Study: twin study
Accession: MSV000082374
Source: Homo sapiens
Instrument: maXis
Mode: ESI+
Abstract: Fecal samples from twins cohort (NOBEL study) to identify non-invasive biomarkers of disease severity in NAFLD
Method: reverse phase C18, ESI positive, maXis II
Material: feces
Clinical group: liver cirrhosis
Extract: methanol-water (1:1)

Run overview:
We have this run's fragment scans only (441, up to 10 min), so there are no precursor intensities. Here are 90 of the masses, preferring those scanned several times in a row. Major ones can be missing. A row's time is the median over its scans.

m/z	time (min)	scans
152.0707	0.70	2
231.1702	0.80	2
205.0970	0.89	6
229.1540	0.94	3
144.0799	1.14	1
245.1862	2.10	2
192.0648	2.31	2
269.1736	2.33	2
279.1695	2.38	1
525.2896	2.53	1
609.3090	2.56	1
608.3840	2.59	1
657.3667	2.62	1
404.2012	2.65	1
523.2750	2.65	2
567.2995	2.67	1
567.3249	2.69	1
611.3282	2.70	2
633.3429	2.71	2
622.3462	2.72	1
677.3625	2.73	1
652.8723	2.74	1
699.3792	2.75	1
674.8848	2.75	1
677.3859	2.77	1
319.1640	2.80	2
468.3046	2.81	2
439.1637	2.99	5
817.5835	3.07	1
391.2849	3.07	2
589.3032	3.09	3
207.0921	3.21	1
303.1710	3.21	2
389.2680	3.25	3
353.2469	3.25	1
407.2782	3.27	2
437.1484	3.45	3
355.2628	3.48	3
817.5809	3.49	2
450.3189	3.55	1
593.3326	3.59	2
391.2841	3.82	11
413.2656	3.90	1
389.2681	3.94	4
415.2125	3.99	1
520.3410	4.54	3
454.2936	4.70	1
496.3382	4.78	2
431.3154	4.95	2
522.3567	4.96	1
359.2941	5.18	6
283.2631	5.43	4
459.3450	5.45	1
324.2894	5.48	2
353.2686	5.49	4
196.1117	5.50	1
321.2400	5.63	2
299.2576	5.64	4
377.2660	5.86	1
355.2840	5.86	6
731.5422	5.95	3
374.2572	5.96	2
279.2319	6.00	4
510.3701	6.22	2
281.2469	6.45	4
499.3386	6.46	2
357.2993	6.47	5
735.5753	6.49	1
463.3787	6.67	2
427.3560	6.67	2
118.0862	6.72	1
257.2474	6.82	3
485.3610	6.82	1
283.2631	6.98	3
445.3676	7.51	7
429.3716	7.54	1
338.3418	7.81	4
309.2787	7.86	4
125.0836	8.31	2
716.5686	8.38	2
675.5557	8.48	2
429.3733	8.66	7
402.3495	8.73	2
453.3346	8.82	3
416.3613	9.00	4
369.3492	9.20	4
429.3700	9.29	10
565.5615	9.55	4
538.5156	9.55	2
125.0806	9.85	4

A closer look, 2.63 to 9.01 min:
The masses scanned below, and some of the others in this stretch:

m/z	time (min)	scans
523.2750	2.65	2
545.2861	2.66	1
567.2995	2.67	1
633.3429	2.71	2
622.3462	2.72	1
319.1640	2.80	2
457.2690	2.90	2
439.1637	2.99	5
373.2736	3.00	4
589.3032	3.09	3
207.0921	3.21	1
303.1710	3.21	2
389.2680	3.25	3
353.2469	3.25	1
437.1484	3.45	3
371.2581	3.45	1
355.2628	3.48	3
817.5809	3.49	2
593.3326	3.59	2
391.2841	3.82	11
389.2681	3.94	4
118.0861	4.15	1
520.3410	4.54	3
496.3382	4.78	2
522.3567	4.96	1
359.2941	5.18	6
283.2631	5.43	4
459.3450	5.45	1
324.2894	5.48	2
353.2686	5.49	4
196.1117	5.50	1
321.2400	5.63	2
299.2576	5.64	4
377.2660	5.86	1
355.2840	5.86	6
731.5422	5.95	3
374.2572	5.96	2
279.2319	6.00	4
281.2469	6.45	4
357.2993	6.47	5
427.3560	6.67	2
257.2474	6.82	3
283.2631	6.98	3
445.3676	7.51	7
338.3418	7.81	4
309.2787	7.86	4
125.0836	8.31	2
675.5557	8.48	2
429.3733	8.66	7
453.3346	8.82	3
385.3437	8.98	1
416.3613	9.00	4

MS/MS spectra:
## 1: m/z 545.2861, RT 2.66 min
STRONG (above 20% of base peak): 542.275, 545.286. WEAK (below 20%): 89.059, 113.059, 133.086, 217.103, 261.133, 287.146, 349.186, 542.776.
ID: Small ions: 133.086 C6H13O3+, 89.059 C4H9O2+. Formula: undetermined. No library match.

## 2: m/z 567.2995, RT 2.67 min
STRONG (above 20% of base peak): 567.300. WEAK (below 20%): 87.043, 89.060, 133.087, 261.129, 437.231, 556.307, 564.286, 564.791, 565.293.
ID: Ion formula probably C24H48NaO13+. This ion alone may not settle the call.

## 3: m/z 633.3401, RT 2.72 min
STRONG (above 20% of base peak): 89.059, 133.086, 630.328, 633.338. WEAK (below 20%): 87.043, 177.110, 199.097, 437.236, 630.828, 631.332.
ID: Small ions: 89.059 C4H9O2+, 87.043 C4H7O2+. Formula: undetermined. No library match.

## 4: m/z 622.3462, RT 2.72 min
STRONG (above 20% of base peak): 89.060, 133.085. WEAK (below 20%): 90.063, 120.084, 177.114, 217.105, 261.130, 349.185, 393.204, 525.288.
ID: Small ions: 89.060 C4H9O2+. Formula: undetermined. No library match.

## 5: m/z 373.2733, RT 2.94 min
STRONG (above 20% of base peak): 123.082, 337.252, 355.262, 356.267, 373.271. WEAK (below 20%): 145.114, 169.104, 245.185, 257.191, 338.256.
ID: The ion is C24H37O3+. A better scan would help confirm this.
Assigned peaks: 373.271 C24H37O3+ precursor; 355.262 C24H35O2+ (loss of H2O); 337.252 C24H33O+ (loss of 2 H2O)

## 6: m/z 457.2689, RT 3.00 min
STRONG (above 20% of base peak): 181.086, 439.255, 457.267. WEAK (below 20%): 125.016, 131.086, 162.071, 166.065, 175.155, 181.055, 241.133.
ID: Ion formula probably C26H37N2O5+.
Assigned peaks: 457.267 C26H37N2O5+ precursor; 439.255 C26H35N2O4+ (loss of H2O); 241.133 C15H17N2O+; 181.086 C10H13O3+; 166.065 C12H8N+; 131.086 C10H11+

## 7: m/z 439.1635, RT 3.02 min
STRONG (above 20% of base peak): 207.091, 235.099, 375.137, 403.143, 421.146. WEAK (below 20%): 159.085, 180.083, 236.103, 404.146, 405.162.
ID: [M+H]+ of C22H23ClN6O2; a weak lead is CC(O)CCc1nc(Cl)c(CO)n1Cc1ccc(-c2ccccc2-c2nn[nH]n2)cc1 or something close to it.
Chance of each structure for C22H23ClN6O2 [M+H]+: CCCC(O)c1nc(Cl)c(CO)n1Cc1ccc(-c2ccccc2-c2nn[nH]n2)cc1 23%; CC(O)CCc1nc(Cl)c(CO)n1Cc1ccc(-c2ccccc2-c2nn[nH]n2)cc1 23%; CCCCc1nc(Cl)c(C(O)O)n1Cc1ccc(-c2ccccc2-c2nn[nH]n2)cc1 10%; not listed 44%
Assigned peaks: 403.143 C22H20ClN6+ (loss of 2 H2O); 235.099 C13H16ClN2+; 207.091 C14H11N2+

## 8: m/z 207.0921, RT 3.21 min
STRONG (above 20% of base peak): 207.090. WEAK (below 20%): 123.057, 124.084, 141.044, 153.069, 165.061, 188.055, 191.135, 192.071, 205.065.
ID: Ion formula probably C14H11N2+. A better scan would help confirm this.

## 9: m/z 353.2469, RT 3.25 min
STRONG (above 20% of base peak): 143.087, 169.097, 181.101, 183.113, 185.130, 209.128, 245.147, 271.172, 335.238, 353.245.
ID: Ion formula probably C24H33O2+. May be an in-source fragment. Much of the strong signal is not assigned to this ion.

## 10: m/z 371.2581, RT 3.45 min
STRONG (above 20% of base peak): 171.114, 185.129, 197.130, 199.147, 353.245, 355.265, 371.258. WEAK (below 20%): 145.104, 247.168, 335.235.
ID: The ion is C24H35O3+.

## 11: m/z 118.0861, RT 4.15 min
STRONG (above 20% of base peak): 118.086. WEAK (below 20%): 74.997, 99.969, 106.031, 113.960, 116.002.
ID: The ion is C5H12NO2+.

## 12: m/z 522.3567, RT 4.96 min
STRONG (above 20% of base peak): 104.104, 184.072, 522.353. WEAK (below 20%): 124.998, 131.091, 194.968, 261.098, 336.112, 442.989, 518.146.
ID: The ion is C26H53NO7P+. A better scan would help confirm this.
Assigned peaks: 522.353 C26H53NO7P+ precursor; 194.968 C4H4O7P+; 184.072 C5H15NO4P+; 124.998 C2H6O4P+

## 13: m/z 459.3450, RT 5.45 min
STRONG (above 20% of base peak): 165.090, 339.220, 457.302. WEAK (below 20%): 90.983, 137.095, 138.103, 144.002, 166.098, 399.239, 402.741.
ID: Ion formula probably C29H47O4+.
Assigned peaks: 166.098 C10H14O2+•; 165.090 C10H13O2+; 137.095 C9H13O+

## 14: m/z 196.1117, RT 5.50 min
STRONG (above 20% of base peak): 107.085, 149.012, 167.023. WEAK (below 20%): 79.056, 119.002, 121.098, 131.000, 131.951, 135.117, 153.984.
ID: Small ions: 135.117 C10H15+. Formula: undetermined. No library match.

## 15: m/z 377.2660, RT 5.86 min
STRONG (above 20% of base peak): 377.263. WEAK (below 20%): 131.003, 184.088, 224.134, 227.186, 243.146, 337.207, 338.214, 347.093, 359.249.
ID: Ion formula probably C21H38NaO4+. A better scan would help confirm this.

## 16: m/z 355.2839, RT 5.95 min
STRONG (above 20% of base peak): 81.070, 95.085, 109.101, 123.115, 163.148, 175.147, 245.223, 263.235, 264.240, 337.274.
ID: [M+H]+ of MG 18:2, C21H38O4; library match, given at the level the spectrum supports.
Assigned peaks: 337.274 C21H37O3+ (loss of H2O); 263.235 C18H31O+ (loss of C3H8O3); 175.147 C13H19+; 163.148 C12H19+ (loss of C9H20O4); 109.101 C8H13+; 95.085 C7H11+; 81.070 C6H9+

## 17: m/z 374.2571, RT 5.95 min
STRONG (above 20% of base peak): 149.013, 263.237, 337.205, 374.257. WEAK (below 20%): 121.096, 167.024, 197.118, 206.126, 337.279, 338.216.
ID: Small ions: 121.096 C4H13N2O2+. Formula: undetermined. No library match.

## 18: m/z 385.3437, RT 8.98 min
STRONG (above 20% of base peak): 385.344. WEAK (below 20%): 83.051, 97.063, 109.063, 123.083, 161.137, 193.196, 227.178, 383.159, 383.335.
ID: The ion is C27H45O+. A better scan would help confirm this.

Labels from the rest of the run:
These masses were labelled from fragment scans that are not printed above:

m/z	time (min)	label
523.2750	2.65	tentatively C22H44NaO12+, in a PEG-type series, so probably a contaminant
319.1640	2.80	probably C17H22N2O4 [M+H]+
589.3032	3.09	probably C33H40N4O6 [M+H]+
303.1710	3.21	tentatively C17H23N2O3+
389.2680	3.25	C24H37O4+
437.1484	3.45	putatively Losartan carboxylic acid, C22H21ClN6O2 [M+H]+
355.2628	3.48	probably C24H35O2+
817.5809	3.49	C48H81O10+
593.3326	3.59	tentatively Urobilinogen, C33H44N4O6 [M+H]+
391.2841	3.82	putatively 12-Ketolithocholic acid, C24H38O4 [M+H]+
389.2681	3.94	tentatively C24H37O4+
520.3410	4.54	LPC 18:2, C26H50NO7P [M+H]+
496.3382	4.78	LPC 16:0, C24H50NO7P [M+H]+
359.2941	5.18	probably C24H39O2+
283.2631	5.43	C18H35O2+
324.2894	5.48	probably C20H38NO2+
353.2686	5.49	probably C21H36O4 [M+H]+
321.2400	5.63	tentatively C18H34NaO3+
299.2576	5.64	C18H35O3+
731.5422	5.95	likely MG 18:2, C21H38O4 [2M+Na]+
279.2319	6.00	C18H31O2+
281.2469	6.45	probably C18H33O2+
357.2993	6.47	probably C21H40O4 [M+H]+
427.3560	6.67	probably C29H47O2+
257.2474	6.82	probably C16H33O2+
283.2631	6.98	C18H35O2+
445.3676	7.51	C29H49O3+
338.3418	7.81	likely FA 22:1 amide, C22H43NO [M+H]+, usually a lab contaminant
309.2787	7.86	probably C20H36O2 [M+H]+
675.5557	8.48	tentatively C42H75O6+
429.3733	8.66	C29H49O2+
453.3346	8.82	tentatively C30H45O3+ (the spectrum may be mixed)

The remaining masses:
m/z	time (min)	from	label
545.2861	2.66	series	likely an ethoxylated polymer, one of a series with steps of C2H4O
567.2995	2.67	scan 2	tentatively C24H48NaO13+, in a PEG-type series, so probably a contaminant
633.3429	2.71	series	likely an ethoxylated polymer, one of a series with steps of C2H4O
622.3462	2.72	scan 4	unassigned
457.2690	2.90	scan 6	tentatively C26H37N2O5+
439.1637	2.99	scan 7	tentatively CC(O)CCc1nc(Cl)c(CO)n1Cc1ccc(-c2ccccc2-c2nn[nH]n2)cc1 or an isomer, C22H23ClN6O2 [M+H]+
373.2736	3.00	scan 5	probably C24H37O3+
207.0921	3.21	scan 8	tentatively C14H11N2+
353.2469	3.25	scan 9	tentatively C24H33O2+ (the spectrum may be mixed)
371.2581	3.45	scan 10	probably C24H35O3+
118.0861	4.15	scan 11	probably C5H12NO2+
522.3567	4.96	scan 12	probably C26H53NO7P+
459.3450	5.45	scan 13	tentatively C29H47O4+
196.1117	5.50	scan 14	unassigned
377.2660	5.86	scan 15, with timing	probably [M+Na]+ of the molecule that gives 355.2840 (putatively MG 18:2)
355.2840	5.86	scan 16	putatively MG 18:2, C21H38O4 [M+H]+
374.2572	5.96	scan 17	unassigned
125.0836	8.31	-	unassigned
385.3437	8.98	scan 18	probably C27H45O+
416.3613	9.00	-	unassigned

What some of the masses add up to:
- At 5.86 min, 2 masses probably come from one molecule, putatively MG 18:2 (C21H38O4): 355.2840 [M+H]+ and 377.2660 [M+Na]+.